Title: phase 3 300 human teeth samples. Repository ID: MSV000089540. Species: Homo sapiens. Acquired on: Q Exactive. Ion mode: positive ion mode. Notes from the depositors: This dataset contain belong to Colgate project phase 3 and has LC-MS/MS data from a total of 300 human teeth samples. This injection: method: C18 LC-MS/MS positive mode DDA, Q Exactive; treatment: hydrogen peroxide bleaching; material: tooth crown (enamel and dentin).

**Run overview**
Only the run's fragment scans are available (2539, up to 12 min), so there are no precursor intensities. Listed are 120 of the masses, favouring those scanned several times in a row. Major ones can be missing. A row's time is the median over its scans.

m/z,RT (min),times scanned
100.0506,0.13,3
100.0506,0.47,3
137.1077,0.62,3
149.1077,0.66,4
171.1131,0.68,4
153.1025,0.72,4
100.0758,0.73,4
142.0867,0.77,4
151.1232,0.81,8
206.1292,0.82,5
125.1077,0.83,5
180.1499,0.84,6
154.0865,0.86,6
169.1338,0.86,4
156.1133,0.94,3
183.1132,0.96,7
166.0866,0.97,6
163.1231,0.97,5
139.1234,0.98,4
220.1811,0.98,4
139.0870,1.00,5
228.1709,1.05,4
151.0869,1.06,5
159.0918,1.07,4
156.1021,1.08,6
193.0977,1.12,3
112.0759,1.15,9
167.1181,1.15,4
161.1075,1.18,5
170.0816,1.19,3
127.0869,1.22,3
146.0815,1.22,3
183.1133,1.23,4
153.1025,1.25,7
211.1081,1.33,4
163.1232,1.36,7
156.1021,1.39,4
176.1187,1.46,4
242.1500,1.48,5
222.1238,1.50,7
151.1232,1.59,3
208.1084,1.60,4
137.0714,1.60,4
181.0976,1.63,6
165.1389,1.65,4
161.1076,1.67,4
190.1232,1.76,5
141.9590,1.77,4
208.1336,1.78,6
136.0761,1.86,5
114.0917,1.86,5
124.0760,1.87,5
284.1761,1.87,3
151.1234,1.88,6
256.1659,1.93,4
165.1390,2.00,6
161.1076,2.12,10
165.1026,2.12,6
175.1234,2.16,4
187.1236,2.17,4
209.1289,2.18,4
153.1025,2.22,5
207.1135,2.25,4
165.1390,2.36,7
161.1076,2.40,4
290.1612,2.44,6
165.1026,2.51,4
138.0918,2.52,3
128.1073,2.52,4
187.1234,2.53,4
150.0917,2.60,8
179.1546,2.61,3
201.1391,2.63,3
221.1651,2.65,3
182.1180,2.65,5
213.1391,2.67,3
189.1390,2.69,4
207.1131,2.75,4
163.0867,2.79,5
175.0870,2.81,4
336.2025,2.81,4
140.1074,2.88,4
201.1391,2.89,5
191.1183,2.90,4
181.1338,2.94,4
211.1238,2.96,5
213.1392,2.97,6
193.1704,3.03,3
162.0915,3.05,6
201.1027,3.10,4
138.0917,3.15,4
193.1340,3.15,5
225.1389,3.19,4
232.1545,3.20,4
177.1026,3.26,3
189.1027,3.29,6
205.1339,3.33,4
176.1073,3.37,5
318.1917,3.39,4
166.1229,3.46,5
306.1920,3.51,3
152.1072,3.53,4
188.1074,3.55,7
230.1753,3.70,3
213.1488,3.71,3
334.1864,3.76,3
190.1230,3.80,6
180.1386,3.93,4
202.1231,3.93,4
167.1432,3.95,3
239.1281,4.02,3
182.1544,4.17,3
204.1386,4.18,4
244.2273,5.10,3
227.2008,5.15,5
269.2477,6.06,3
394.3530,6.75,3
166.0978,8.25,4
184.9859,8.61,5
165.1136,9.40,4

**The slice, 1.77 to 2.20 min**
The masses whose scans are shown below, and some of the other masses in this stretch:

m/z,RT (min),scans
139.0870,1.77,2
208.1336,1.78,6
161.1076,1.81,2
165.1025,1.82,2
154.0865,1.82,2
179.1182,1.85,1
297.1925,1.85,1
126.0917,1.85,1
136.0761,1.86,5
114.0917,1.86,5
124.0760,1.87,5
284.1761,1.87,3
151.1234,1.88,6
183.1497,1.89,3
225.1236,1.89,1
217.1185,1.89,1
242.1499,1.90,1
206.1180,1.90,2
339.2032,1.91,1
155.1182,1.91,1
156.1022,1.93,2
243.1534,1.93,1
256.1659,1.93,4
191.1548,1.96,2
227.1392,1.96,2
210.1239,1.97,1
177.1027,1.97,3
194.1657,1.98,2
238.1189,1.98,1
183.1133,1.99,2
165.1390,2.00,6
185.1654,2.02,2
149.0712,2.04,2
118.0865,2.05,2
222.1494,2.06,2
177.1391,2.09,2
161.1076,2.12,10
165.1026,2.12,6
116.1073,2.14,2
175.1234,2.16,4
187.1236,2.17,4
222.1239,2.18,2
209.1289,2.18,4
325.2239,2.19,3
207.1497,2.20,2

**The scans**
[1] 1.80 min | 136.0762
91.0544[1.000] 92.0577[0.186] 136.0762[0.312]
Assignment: Composition C8H10NO+; not identified further.
Assigned peaks: m/z 91.0544 C7H7+; m/z 136.0762 precursor

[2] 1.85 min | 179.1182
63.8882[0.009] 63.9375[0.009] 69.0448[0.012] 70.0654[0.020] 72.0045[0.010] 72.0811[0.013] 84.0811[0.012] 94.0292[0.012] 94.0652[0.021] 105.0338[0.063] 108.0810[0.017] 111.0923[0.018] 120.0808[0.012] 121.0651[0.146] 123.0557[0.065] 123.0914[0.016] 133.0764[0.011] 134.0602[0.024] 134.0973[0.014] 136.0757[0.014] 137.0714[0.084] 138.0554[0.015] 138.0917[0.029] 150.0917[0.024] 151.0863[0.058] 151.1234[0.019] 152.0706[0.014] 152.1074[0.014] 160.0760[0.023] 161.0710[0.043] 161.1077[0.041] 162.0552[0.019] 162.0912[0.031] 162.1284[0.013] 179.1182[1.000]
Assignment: Composition C10H15N2O+; not identified further.
Assigned peaks: m/z 69.0448 C3H5N2+; m/z 70.0654 C4H8N+; m/z 72.0811 C4H10N+; m/z 84.0811 C5H10N+; m/z 94.0292 C5H4NO+; m/z 94.0652 C6H8N+; m/z 105.0338 C7H5O+; m/z 108.0810 C7H10N+; m/z 111.0923 C6H11N2+; m/z 120.0808 C8H10N+; m/z 121.0651 C8H9O+; m/z 123.0557 C6H7N2O+; m/z 123.0914 C7H11N2+; m/z 133.0764 C8H9N2+; m/z 134.0602 C8H8NO+; m/z 134.0973 C9H12N+; m/z 136.0757 C8H10NO+; m/z 137.0714 C7H9N2O+; m/z 138.0917 C8H12NO+; m/z 150.0917 C9H12NO+; m/z 151.0863 C8H11N2O+; m/z 151.1234 C9H15N2+; m/z 152.1074 C9H14NO+; m/z 161.1077 C10H13N2+; m/z 162.0912 C10H12NO+; m/z 179.1182 precursor

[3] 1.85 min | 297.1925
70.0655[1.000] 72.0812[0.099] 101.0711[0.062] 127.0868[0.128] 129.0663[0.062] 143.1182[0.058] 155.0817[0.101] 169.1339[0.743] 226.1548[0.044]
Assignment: Tentative composition C14H25N4O3+.
Assigned peaks: m/z 70.0655 C4H8N+; m/z 72.0812 C4H10N+; m/z 101.0711 C4H9N2O+; m/z 127.0868 C6H11N2O+; m/z 129.0663 C5H9N2O2+; m/z 143.1182 C7H15N2O+; m/z 155.0817 C7H11N2O2+; m/z 169.1339 C9H17N2O+; m/z 226.1548 C11H20N3O2+

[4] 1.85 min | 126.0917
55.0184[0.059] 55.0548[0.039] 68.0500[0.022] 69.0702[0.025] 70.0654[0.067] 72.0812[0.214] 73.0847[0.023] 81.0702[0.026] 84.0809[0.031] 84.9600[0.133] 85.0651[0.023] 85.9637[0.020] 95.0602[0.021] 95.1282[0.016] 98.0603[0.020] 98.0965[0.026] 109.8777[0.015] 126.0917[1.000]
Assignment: Composition C7H12NO+; not identified further.
Assigned peaks: m/z 55.0184 C3H3O+; m/z 55.0548 C4H7+; m/z 68.0500 C4H6N+; m/z 69.0702 C5H9+; m/z 70.0654 C4H8N+; m/z 72.0812 C4H10N+; m/z 81.0702 C6H9+; m/z 84.0809 C5H10N+; m/z 85.0651 C5H9O+; m/z 98.0603 C5H8NO+; m/z 98.0965 C6H12N+; m/z 126.0917 precursor

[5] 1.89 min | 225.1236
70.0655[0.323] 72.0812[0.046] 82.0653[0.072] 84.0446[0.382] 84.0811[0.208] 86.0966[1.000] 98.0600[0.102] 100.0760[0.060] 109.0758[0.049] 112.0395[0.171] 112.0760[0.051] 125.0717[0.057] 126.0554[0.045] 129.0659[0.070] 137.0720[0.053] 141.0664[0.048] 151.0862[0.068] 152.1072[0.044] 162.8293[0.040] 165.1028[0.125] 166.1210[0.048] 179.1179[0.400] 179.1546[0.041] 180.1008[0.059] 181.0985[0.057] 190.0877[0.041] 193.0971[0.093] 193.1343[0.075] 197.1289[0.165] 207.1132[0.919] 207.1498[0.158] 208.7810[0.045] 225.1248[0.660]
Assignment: Composition C11H17N2O3+; not identified further.
Assigned peaks: m/z 70.0655 C4H8N+; m/z 72.0812 C4H10N+; m/z 82.0653 C5H8N+; m/z 84.0446 C4H6NO+; m/z 84.0811 C5H10N+; m/z 86.0966 C5H12N+; m/z 98.0600 C5H8NO+; m/z 100.0760 C5H10NO+; m/z 109.0758 C6H9N2+; m/z 112.0395 C5H6NO2+; m/z 112.0760 C6H10NO+; m/z 125.0717 C6H9N2O+; m/z 126.0554 C6H8NO2+; m/z 129.0659 C5H9N2O2+; m/z 137.0720 C7H9N2O+; m/z 141.0664 C6H9N2O2+; m/z 151.0862 C8H11N2O+; m/z 152.1072 C9H14NO+; m/z 165.1028 C9H13N2O+; m/z 179.1179 C10H15N2O+; m/z 181.0985 C9H13N2O2+; m/z 193.0971 C10H13N2O2+; m/z 197.1289 C10H17N2O2+; m/z 207.1132 C11H15N2O2+; m/z 225.1248 precursor

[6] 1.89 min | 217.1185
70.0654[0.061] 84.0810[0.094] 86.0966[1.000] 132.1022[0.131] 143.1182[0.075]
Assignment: Likely formula C9H16N2O4 ([M+H]+, ion C9H17N2O4+). Class: Carboxylic acids and derivatives.
Assigned peaks: m/z 70.0654 C4H8N+; m/z 84.0810 C5H10N+; m/z 86.0966 C5H12N+; m/z 132.1022 C6H14NO2+; m/z 143.1182 C7H15N2O+
Candidates for C9H16N2O4 [M+H]+, with the chance of each: 2-[(2-formamidoacetyl)amino]-4-methylpentanoic acid, CC(C)CC(NC(=O)CNC=O)C(=O)O 18%; something else 82%

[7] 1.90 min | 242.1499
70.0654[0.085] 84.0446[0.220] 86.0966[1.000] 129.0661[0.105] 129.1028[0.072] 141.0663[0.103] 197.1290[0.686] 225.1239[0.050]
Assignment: [M+H]+ of C11H19N3O3; a weak lead is CC(C)CC1NC(=O)C(CCC(N)=O)NC1=O or something close to it. Class: Carboxylic acids and derivatives.
Assigned peaks: m/z 70.0654 C4H8N+; m/z 84.0446 C4H6NO+; m/z 86.0966 C5H12N+; m/z 129.0661 C5H9N2O2+; m/z 129.1028 C6H13N2O+; m/z 141.0663 C6H9N2O2+; m/z 197.1290 C10H17N2O2+; m/z 225.1239 C11H17N2O3+

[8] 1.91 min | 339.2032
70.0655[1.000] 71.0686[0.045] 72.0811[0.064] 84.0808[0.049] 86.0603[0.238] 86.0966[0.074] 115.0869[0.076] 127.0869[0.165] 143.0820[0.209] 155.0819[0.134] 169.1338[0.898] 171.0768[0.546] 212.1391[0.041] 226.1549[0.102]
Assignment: Likely formula C16H26N4O4 ([M+H]+, ion C16H27N4O4+). Class: Carboxylic acids and derivatives.
Assigned peaks: m/z 70.0655 C4H8N+; m/z 72.0811 C4H10N+; m/z 84.0808 C5H10N+; m/z 86.0603 C4H8NO+; m/z 86.0966 C5H12N+; m/z 115.0869 C5H11N2O+; m/z 127.0869 C6H11N2O+; m/z 143.0820 C6H11N2O2+; m/z 155.0819 C7H11N2O2+; m/z 169.1338 C9H17N2O+; m/z 171.0768 C7H11N2O3+; m/z 212.1391 C10H18N3O2+; m/z 226.1549 C11H20N3O2+

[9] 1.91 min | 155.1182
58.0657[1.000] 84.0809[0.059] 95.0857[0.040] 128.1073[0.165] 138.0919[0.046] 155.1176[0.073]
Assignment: Composition C8H15N2O+; not identified further.
Assigned peaks: m/z 58.0657 C3H8N+; m/z 84.0809 C5H10N+; m/z 95.0857 C7H11+; m/z 128.1073 C7H14NO+; m/z 138.0919 C8H12NO+; m/z 155.1176 precursor

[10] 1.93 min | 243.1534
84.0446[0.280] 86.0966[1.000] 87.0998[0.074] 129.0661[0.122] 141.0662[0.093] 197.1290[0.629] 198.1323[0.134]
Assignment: Composition C11H20N3O3+; not identified further. Class: Carboxylic acids and derivatives. What was isolated is the M+1 isotope of that ion.

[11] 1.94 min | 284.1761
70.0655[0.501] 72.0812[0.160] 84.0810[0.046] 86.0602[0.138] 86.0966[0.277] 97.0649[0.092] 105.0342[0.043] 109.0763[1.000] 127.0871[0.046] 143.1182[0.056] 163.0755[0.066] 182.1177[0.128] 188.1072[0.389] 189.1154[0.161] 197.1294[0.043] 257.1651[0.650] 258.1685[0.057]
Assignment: Composition C17H22N3O+; not identified further.
Assigned peaks: m/z 70.0655 C4H8N+; m/z 72.0812 C4H10N+; m/z 84.0810 C5H10N+; m/z 86.0602 C4H8NO+; m/z 86.0966 C5H12N+; m/z 97.0649 C6H9O+; m/z 105.0342 C7H5O+; m/z 109.0763 C6H9N2+; m/z 127.0871 C6H11N2O+; m/z 143.1182 C7H15N2O+; m/z 188.1072 C12H14NO+; m/z 189.1154 C12H15NO+•; m/z 257.1651 C16H21N2O+

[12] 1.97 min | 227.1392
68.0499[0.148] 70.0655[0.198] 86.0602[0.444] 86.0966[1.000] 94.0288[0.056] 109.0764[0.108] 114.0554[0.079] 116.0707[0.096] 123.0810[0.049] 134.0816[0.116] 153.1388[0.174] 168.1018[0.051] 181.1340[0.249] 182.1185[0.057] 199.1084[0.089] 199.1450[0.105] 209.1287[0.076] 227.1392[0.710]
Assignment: Likely formula C11H18N2O3 ([M+H]+, ion C11H19N2O3+). Class: Carboxylic acids and derivatives.
Assigned peaks: m/z 68.0499 C4H6N+; m/z 70.0655 C4H8N+; m/z 86.0602 C4H8NO+; m/z 86.0966 C5H12N+; m/z 94.0288 C5H4NO+; m/z 109.0764 C6H9N2+; m/z 114.0554 C5H8NO2+; m/z 116.0707 C5H10NO2+; m/z 123.0810 C8H11O+; m/z 134.0816 C5H12NO3+; m/z 153.1388 C9H17N2+; m/z 168.1018 C9H14NO2+; m/z 181.1340 C10H17N2O+; m/z 182.1185 C10H16NO2+; m/z 199.1084 C9H15N2O3+; m/z 199.1450 C10H19N2O2+; m/z 209.1287 C11H17N2O2+; m/z 227.1392 precursor
Candidates for C11H18N2O3 [M+H]+, with the chance of each: CC(C)CC1NC(=O)C2C(O)CCN2C1=O 18%; CC(C)CC1N=C(O)C2CCC(O)N2C1=O 8%; CCC(C)C1NC(=O)C2C(O)CCN2C1=O 7%; something else 67%

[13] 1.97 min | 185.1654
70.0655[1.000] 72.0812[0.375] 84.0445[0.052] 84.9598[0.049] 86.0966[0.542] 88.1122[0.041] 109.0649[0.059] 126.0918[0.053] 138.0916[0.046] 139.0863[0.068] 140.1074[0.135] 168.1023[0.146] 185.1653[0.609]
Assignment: Composition C10H21N2O+; not identified further. Class: Carboxylic acids and derivatives.
Assigned peaks: m/z 70.0655 C4H8N+; m/z 72.0812 C4H10N+; m/z 84.0445 C4H6NO+; m/z 86.0966 C5H12N+; m/z 88.1122 C5H14N+; m/z 126.0918 C7H12NO+; m/z 140.1074 C8H14NO+; m/z 185.1653 precursor

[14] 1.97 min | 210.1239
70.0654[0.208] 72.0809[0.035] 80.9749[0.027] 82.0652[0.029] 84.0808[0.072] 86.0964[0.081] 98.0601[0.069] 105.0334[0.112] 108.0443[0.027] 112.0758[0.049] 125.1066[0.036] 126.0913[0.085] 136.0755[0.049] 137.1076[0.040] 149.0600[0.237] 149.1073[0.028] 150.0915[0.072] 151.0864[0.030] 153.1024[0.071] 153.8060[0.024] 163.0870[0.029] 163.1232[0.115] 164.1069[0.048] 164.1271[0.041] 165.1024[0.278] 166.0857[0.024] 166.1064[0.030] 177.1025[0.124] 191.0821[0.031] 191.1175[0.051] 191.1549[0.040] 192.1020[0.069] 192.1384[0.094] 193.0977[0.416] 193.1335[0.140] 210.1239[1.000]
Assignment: Composition C10H16N3O2+; not identified further.
Assigned peaks: m/z 70.0654 C4H8N+; m/z 72.0809 C4H10N+; m/z 82.0652 C5H8N+; m/z 84.0808 C5H10N+; m/z 86.0964 C5H12N+; m/z 98.0601 C5H8NO+; m/z 105.0334 C7H5O+; m/z 108.0443 C6H6NO+; m/z 112.0758 C6H10NO+; m/z 125.1066 C7H13N2+; m/z 126.0913 C7H12NO+; m/z 136.0755 C8H10NO+; m/z 137.1076 C8H13N2+; m/z 149.0600 C9H9O2+; m/z 149.1073 C9H13N2+; m/z 150.0915 C9H12NO+; m/z 151.0864 C8H11N2O+; m/z 153.1024 C8H13N2O+; m/z 163.0870 C9H11N2O+; m/z 165.1024 C9H13N2O+; m/z 166.0857 C9H12NO2+; m/z 193.0977 C10H13N2O2+; m/z 210.1239 precursor

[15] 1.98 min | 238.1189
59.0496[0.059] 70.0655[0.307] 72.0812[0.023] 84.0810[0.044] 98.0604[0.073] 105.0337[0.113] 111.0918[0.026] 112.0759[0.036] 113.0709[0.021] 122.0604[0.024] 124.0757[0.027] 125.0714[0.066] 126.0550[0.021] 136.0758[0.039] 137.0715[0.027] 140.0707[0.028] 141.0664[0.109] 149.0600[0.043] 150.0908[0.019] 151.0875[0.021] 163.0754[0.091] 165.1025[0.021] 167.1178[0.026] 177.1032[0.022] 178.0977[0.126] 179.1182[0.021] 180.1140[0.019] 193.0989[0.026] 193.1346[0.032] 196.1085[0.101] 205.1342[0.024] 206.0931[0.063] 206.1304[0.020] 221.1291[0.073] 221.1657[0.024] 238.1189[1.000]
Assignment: Composition C11H16N3O3+; not identified further.
Assigned peaks: m/z 59.0496 C3H7O+; m/z 70.0655 C4H8N+; m/z 72.0812 C4H10N+; m/z 84.0810 C5H10N+; m/z 98.0604 C5H8NO+; m/z 105.0337 C7H5O+; m/z 111.0918 C6H11N2+; m/z 112.0759 C6H10NO+; m/z 113.0709 C5H9N2O+; m/z 122.0604 C7H8NO+; m/z 124.0757 C7H10NO+; m/z 125.0714 C6H9N2O+; m/z 126.0550 C6H8NO2+; m/z 136.0758 C8H10NO+; m/z 137.0715 C7H9N2O+; m/z 140.0707 C7H10NO2+; m/z 141.0664 C6H9N2O2+; m/z 149.0600 C9H9O2+; m/z 150.0908 C9H12NO+; m/z 151.0875 C8H11N2O+; m/z 163.0754 C10H11O2+; m/z 165.1025 C9H13N2O+; m/z 167.1178 C9H15N2O+; m/z 177.1032 C10H13N2O+; m/z 178.0977 C9H12N3O+; m/z 179.1182 C10H15N2O+; m/z 180.1140 C9H14N3O+; m/z 196.1085 C9H14N3O2+; m/z 206.0931 C10H12N3O2+; m/z 238.1189 precursor

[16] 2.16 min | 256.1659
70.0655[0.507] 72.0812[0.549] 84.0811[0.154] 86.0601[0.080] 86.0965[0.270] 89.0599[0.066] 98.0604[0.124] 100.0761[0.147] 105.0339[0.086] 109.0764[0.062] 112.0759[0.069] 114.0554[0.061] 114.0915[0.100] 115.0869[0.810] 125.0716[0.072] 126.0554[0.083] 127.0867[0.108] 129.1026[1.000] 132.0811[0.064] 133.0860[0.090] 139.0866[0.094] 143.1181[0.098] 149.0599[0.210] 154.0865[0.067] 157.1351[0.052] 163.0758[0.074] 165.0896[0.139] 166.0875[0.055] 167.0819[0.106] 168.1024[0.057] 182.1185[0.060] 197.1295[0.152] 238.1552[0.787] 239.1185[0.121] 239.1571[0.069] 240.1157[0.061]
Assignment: Likely formula C12H21N3O3 ([M+H]+, ion C12H22N3O3+).
Assigned peaks: m/z 70.0655 C4H8N+; m/z 72.0812 C4H10N+; m/z 84.0811 C5H10N+; m/z 86.0601 C4H8NO+; m/z 86.0965 C5H12N+; m/z 98.0604 C5H8NO+; m/z 100.0761 C5H10NO+; m/z 105.0339 C7H5O+; m/z 109.0764 C6H9N2+; m/z 112.0759 C6H10NO+; m/z 114.0554 C5H8NO2+; m/z 114.0915 C6H12NO+; m/z 115.0869 C5H11N2O+; m/z 125.0716 C6H9N2O+; m/z 126.0554 C6H8NO2+; m/z 127.0867 C6H11N2O+; m/z 129.1026 C6H13N2O+; m/z 132.0811 C9H10N+; m/z 139.0866 C7H11N2O+; m/z 143.1181 C7H15N2O+; m/z 149.0599 C9H9O2+; m/z 154.0865 C8H12NO2+; m/z 163.0758 C10H11O2+; m/z 165.0896 C8H11N3O+•; m/z 166.0875 C9H12NO2+; m/z 167.0819 C8H11N2O2+; m/z 168.1024 C9H14NO2+; m/z 182.1185 C10H16NO2+; m/z 197.1295 C10H17N2O2+; m/z 238.1552 C12H20N3O2+

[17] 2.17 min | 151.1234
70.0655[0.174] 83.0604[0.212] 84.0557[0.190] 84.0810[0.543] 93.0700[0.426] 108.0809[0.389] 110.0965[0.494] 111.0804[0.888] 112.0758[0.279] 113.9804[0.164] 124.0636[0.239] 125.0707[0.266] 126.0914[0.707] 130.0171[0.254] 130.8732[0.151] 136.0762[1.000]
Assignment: Composition C9H15N2+; not identified further. This scan alone may not settle the call. Much of the strong signal is not assigned to this ion.

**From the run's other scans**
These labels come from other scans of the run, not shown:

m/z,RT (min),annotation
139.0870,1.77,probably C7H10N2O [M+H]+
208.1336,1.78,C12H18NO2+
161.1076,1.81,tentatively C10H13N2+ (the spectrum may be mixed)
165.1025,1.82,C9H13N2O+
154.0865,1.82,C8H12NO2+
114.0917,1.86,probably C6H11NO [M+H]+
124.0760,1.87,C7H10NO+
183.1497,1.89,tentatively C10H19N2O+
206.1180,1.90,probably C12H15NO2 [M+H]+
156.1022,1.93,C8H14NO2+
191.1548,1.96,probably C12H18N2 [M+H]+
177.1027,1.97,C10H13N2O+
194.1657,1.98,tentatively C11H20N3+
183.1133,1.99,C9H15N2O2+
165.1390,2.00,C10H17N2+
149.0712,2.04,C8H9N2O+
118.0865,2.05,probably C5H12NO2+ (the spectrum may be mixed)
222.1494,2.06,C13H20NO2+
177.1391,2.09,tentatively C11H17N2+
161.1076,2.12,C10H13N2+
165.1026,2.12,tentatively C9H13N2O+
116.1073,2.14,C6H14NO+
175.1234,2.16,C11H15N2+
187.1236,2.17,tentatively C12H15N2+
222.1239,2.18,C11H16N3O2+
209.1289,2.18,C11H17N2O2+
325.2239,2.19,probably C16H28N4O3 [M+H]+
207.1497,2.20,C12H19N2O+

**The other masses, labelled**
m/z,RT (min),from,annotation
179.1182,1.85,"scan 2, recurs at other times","C10H15N2O+ (perhaps background, or a peak's tail)"
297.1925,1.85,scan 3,tentatively C14H25N4O3+
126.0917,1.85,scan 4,C7H12NO+
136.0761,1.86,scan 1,C8H10NO+
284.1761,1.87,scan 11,C17H22N3O+
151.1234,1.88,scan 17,probably C9H15N2+ (the spectrum may be mixed)
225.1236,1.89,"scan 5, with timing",probably [M+H-NH3]+ of the molecule that gives 242.1499 (tentatively CC(C)CC1NC(=O)C(CCC(N)=O)NC1=O or an isomer)
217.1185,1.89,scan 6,probably C9H16N2O4 [M+H]+
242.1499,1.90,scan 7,"tentatively CC(C)CC1NC(=O)C(CCC(N)=O)NC1=O or an isomer, C11H19N3O3 [M+H]+"
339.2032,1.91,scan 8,probably C16H26N4O4 [M+H]+
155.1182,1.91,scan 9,C8H15N2O+
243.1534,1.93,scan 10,perhaps an isotope peak of C11H20N3O3+
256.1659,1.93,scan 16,probably C12H21N3O3 [M+H]+
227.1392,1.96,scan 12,probably C11H18N2O3 [M+H]+
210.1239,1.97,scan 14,C10H16N3O2+
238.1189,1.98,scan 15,C11H16N3O3+
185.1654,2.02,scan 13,C10H21N2O+

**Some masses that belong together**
- At 1.90 min, 2 masses probably come from one molecule, tentatively CC(C)CC1NC(=O)C(CCC(N)=O)NC1=O or an isomer (C11H19N3O3): 242.1499 [M+H]+ and 225.1236 [M+H-NH3]+.